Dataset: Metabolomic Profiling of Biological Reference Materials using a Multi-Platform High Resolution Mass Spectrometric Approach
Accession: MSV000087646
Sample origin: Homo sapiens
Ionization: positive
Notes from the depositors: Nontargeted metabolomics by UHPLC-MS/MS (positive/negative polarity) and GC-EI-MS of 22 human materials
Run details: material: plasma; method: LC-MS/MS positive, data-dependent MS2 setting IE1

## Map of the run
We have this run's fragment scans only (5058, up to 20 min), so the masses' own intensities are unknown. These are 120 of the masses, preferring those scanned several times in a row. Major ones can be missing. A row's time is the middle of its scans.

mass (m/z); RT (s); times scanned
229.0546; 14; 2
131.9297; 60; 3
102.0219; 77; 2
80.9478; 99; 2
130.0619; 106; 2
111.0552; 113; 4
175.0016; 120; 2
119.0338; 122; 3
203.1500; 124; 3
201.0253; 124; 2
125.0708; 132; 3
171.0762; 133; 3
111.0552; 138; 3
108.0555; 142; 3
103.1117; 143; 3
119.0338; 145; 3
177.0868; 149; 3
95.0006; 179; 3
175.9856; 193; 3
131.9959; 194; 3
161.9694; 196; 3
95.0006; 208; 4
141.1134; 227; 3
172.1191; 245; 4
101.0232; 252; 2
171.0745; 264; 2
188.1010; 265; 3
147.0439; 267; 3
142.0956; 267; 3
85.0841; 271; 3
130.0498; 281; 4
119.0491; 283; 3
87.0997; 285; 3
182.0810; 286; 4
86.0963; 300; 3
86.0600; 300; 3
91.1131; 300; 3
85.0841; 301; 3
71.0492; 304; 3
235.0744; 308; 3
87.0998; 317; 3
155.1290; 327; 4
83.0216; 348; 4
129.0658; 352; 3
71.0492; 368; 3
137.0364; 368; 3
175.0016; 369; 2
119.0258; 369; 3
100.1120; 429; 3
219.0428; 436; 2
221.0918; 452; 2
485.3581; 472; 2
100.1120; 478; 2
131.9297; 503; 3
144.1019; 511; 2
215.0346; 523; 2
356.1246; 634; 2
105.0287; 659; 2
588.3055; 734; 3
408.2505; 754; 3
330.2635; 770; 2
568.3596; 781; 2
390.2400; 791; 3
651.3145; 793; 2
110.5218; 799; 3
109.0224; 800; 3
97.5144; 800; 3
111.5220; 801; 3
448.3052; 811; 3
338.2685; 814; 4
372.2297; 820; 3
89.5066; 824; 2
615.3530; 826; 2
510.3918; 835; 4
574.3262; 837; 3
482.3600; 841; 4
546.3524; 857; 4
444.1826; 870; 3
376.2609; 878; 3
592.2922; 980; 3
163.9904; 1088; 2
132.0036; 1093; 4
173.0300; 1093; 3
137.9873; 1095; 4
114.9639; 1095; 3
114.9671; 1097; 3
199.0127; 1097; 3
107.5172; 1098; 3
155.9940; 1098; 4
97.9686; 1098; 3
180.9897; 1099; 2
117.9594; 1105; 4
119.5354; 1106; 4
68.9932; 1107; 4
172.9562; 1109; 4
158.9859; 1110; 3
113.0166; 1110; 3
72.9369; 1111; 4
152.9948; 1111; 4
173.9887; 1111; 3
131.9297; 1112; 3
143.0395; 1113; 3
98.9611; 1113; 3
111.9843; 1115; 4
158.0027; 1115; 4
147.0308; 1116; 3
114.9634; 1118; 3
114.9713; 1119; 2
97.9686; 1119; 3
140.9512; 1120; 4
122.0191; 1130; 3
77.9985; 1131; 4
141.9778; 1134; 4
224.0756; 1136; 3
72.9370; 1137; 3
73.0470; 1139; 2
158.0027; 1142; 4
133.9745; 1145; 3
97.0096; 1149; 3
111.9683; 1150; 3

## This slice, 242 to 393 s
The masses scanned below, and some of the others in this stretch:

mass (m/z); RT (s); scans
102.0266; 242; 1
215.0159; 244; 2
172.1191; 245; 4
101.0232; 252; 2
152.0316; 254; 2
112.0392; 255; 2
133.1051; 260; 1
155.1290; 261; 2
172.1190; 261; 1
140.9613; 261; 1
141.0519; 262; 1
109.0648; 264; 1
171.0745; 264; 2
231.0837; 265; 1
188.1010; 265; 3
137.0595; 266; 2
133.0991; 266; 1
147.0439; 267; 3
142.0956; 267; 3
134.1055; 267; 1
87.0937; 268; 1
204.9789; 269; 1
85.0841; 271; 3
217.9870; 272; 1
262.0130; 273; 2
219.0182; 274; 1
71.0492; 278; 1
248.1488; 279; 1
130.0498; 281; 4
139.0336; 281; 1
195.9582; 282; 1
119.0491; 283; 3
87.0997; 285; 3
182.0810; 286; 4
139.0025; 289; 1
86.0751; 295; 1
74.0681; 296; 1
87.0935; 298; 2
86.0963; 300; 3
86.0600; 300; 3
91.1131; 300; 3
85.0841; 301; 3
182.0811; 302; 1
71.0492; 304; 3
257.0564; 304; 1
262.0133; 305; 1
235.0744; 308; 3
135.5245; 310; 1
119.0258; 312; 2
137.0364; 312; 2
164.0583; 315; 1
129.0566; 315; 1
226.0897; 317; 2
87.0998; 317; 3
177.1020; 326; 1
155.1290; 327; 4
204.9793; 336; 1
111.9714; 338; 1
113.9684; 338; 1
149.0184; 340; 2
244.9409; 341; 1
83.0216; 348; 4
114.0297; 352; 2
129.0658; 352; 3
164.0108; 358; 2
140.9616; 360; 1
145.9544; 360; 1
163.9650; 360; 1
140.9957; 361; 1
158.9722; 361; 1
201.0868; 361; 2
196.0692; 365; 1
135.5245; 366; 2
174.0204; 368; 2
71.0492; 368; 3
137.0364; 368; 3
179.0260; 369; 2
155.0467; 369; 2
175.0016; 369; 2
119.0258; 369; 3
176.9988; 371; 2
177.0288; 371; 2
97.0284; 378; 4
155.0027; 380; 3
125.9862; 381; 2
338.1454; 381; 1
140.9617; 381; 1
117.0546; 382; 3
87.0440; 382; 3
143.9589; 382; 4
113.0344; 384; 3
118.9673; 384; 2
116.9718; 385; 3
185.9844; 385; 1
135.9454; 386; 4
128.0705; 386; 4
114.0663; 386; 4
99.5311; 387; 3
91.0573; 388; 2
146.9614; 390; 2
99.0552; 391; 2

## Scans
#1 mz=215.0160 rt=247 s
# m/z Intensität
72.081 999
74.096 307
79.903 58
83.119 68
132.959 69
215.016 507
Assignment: Not annotated.

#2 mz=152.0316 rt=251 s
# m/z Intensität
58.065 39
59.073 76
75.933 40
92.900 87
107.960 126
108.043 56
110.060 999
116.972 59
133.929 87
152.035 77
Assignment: Composition C5H7NNaO3+; not identified further. This ion alone may not settle the call.

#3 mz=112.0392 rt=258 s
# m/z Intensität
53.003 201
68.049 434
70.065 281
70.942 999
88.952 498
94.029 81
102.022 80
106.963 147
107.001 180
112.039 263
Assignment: Ion C5H6NO2+, likely [M+H]+ of C5H5NO2; structure open. Some main peaks are unassigned, so the spectrum may be mixed.

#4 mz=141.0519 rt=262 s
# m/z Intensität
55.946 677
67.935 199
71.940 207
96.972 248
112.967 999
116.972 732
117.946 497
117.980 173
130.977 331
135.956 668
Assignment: Unassigned.

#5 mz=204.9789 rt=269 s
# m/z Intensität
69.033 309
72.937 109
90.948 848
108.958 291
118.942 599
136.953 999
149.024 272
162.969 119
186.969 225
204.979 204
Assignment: Likely inorganic or metal-containing ion.

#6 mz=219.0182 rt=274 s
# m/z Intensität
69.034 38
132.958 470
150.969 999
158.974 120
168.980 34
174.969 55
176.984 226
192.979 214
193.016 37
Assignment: Likely inorganic or metal-containing ion.

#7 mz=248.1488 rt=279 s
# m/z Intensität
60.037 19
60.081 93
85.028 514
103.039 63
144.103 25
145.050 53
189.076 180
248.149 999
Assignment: C11H21NO5, seen as [M+H]+: CAR 4:0;O. Belongs to acylcarnitine.
Fragment ions: 60.081 = C3H10N+; 85.028 = C4H5O2+; 103.039 = C4H7O3+; 189.076 = C8H13O5+; 248.149 = C11H22NO5+ precursor

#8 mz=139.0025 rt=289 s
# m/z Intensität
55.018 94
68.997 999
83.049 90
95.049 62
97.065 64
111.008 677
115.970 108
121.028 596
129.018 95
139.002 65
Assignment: Tentative composition C6H3O4+. This scan alone may not settle the call.
Fragment ions: 55.018 = C3H3O+; 68.997 = C3HO2+; 111.008 = C5H3O3+; 139.002 = C6H3O4+ precursor

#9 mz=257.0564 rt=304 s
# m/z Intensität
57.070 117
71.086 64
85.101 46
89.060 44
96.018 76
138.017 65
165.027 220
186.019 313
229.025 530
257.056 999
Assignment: Ion C8H14N2NaO4S+, likely [M+Na]+ of C8H14N2O4S; structure open. This ion alone may not settle the call.
Fragment ions: 57.070 = C4H9+; 71.086 = C5H11+; 85.101 = C6H13+; 89.060 = C4H9O2+; 138.017 = C4H5NNaO3+; 165.027 = C5H6N2NaO3+; 186.019 = C5H9NNaO3S+; 229.025 = C6H10N2NaO4S+; 257.056 = C8H14N2NaO4S+ precursor

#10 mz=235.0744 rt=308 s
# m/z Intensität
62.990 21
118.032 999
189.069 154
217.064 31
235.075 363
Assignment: Comes out with scan 9, and the two masses fit one molecule, C8H14N2O4S, as [M+Na]+ there and [M+H]+ here. That would make the ion C8H15N2O4S+.
Fragment ions: 118.032 = C4H8NOS+; 189.069 = C7H13N2O2S+; 235.075 = C8H15N2O4S+ precursor
Possible structures for C8H14N2O4S [M+H]+ (probability): CC(NC(=O)C1C[S+]([O-])CCN1)C(=O)O (in silico): 14%; something else: 86%

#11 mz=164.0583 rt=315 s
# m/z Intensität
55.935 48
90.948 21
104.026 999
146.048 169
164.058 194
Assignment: Mass differences fit H2O to 146.048. Tentative formulas, best first: C5H11ClN3O+ 0.19.

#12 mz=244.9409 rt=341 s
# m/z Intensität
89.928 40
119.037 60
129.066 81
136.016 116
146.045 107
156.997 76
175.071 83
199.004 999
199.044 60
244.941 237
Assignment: Unassigned.

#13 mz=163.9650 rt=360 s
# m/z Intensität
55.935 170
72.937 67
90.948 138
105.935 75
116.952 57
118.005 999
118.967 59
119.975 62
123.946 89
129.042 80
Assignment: Likely inorganic or metal-containing ion.

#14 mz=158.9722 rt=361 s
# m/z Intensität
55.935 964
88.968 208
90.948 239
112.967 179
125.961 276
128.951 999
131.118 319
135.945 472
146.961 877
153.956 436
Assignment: Mass differences fit CH2O2 to 112.967.

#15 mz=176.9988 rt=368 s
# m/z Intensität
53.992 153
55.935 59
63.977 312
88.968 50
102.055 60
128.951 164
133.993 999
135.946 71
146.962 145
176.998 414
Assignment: Mass differences fit HNCO to 133.993.

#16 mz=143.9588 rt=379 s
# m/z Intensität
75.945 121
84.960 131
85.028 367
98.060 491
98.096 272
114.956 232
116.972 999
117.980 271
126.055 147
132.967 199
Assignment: Likely inorganic or metal-containing ion.

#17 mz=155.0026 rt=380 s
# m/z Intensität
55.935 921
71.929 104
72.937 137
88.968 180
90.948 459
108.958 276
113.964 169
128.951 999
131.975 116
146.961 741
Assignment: Likely inorganic or metal-containing ion.

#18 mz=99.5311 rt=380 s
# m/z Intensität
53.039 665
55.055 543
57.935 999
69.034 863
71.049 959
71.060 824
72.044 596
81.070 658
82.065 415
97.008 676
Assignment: Unassigned.

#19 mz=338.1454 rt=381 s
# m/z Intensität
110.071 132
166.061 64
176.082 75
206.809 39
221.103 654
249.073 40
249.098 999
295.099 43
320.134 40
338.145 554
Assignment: Composition C14H20N5O5+; not identified further. Likely class: Polypeptides.
Fragment ions: 110.071 = C5H8N3+; 166.061 = C7H8N3O2+; 176.082 = C9H10N3O+; 221.103 = C10H13N4O2+; 249.098 = C11H13N4O3+; 338.145 = C14H20N5O5+ precursor

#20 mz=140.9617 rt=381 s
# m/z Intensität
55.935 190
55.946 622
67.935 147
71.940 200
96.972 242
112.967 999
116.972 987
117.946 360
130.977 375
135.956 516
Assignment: Likely inorganic or metal-containing ion.

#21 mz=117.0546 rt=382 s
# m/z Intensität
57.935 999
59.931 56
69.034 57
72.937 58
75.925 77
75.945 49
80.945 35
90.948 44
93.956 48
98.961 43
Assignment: Ion C5H9O3+, likely [M+H]+ of C5H8O3; structure open.

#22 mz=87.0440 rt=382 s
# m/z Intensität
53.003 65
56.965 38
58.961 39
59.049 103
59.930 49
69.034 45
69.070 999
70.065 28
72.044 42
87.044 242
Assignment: Composition C4H7O2+; not identified further. This scan alone may not settle the call. Some main peaks are unassigned, so the spectrum may be mixed.

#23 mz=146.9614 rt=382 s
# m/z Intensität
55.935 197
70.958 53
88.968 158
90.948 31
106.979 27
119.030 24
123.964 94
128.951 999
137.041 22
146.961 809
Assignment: Likely inorganic or metal-containing ion.

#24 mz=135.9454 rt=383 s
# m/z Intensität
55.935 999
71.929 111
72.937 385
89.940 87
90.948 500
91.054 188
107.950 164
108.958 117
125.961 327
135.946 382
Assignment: Likely inorganic or metal-containing ion.

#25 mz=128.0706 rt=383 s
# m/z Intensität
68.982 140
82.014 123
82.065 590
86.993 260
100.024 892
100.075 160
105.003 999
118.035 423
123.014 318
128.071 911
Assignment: Tentative composition C6H10NO2+. Some main peaks are unassigned, so the spectrum may be mixed.

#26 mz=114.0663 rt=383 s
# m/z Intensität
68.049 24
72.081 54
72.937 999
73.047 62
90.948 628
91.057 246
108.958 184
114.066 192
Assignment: Tentative composition C4H8N3O+. The call may need more than this one scan. Some main peaks are unassigned, so the spectrum may be mixed.

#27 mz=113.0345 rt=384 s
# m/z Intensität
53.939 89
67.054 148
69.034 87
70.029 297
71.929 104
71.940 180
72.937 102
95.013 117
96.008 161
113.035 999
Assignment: Ion C4H5N2O2+, likely [M+H]+ of C4H4N2O2; structure open.

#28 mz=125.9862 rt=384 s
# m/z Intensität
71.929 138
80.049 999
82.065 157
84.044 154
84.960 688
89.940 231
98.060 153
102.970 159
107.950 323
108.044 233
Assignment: Likely inorganic or metal-containing ion.

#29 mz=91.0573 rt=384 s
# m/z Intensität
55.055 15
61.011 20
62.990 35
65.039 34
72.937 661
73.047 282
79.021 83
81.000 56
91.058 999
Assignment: Mass differences fit H2O to 73.047.

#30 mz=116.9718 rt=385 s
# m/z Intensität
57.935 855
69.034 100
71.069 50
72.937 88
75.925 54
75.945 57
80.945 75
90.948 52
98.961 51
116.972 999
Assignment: Likely inorganic or metal-containing ion.

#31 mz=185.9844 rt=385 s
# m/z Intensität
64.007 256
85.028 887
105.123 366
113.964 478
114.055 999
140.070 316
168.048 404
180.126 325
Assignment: Probably not a sample metabolite as such: iron adduct ion, FeC5H8NO3+. This scan alone may not settle the call.

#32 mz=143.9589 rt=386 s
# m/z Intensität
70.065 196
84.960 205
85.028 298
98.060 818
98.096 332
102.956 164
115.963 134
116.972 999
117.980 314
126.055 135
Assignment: Likely inorganic or metal-containing ion.

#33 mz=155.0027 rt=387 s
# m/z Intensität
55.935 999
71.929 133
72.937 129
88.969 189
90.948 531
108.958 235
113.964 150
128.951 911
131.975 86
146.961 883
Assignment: Likely inorganic or metal-containing ion.

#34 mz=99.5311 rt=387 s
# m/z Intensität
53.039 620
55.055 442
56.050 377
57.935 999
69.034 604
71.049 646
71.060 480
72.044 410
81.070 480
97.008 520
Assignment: No confident match or formula.

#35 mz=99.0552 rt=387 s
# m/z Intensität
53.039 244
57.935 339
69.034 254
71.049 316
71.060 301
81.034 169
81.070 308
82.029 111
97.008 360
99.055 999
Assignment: Composition C4H7N2O+; not identified further.

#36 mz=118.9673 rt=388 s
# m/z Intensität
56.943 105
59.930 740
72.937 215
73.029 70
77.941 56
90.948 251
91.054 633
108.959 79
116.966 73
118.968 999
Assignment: Likely inorganic or metal-containing ion.

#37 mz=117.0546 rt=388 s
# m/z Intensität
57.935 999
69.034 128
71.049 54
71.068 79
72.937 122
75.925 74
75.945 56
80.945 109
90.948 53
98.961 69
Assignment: Ion C5H9O3+, likely [M+H]+ of C5H8O3; structure open.

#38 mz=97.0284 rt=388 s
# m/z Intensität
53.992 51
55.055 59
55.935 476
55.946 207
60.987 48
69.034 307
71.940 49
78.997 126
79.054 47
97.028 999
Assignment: Tentative composition C5H5O2+.

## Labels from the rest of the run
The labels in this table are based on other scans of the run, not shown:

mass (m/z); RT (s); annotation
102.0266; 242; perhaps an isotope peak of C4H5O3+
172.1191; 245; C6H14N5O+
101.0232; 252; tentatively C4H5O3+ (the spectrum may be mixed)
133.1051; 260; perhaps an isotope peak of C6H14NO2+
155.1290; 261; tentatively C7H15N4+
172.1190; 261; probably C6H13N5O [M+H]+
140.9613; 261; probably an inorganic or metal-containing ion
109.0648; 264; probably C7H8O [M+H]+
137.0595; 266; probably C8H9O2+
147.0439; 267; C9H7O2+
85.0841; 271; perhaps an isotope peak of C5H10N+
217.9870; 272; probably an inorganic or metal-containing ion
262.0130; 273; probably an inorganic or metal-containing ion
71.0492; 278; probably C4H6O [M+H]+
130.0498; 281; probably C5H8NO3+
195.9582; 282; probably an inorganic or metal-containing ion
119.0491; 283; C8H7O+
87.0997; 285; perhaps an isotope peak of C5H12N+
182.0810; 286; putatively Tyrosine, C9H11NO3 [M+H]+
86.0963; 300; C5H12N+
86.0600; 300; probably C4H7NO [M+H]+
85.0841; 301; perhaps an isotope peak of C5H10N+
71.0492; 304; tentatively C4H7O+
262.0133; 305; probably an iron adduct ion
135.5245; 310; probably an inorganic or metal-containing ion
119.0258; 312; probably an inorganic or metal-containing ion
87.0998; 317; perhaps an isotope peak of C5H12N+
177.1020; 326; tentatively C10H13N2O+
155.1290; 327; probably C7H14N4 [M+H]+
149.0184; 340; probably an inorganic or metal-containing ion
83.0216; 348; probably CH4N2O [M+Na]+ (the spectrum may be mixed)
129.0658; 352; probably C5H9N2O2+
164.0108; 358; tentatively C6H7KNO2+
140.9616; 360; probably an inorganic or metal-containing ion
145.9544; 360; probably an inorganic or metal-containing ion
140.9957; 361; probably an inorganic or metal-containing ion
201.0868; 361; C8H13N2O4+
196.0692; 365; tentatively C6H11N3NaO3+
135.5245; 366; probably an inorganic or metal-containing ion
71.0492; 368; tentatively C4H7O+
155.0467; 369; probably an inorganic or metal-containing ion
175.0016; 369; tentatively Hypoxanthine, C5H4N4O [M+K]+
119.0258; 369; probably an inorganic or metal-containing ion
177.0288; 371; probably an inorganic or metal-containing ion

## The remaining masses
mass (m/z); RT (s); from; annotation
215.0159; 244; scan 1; unknown
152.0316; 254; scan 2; probably C5H7NNaO3+
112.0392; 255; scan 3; probably C5H5NO2 [M+H]+ (the spectrum may be mixed)
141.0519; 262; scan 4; unknown
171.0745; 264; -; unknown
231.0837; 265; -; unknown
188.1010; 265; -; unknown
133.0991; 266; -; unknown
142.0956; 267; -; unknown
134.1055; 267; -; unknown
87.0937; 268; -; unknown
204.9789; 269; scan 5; probably an inorganic or metal-containing ion
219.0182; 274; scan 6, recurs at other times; probably an inorganic or metal-containing ion (perhaps background, or a peak's tail)
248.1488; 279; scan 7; putatively CAR 4:0;O, C11H21NO5 [M+H]+
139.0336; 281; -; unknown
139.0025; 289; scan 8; tentatively C6H3O4+
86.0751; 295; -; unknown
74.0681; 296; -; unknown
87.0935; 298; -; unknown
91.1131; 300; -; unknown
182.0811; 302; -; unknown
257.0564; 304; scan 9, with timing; probably [M+Na]+ of the molecule that gives 235.0744 (C8H14N2O4S)
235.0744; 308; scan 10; probably C8H14N2O4S [M+H]+
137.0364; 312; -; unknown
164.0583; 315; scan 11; unknown
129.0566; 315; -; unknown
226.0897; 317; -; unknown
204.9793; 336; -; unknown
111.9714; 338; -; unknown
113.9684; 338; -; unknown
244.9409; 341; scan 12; unknown
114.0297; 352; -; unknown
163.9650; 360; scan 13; probably an inorganic or metal-containing ion
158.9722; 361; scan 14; unknown
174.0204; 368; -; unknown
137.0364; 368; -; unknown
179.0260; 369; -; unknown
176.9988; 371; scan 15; unknown
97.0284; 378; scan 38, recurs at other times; tentatively C5H5O2+ (perhaps background, or a peak's tail)
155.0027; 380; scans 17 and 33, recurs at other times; probably an inorganic or metal-containing ion (perhaps background, or a peak's tail)
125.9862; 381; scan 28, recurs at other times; probably an inorganic or metal-containing ion (perhaps background, or a peak's tail)
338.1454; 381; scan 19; C14H20N5O5+
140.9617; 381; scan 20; probably an inorganic or metal-containing ion
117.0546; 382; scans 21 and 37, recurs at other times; probably C5H8O3 [M+H]+ (perhaps background, or a peak's tail)
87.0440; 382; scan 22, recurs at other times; probably C4H7O2+ (the spectrum may be mixed) (perhaps background, or a peak's tail)
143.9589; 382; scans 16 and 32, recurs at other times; probably an inorganic or metal-containing ion (perhaps background, or a peak's tail)
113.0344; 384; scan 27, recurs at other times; probably C4H4N2O2 [M+H]+ (perhaps background, or a peak's tail)
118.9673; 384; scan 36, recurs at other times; probably an inorganic or metal-containing ion (perhaps background, or a peak's tail)
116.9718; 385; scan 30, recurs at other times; probably an inorganic or metal-containing ion (perhaps background, or a peak's tail)
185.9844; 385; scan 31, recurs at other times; probably an iron adduct ion (perhaps background, or a peak's tail)
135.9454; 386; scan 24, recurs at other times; probably an inorganic or metal-containing ion (perhaps background, or a peak's tail)
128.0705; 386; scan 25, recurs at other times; tentatively C6H10NO2+ (the spectrum may be mixed) (perhaps background, or a peak's tail)
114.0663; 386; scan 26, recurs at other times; tentatively C4H8N3O+ (the spectrum may be mixed) (perhaps background, or a peak's tail)
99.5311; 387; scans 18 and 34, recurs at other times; unknown (perhaps background, or a peak's tail)
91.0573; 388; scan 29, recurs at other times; unknown (perhaps background, or a peak's tail)
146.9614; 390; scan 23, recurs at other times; probably an inorganic or metal-containing ion (perhaps background, or a peak's tail)
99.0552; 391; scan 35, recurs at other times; probably C4H7N2O+ (perhaps background, or a peak's tail)

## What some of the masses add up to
- At 308 s, 2 masses probably come from one molecule, C8H14N2O4S: 235.0744 [M+H]+ and 257.0564 [M+Na]+.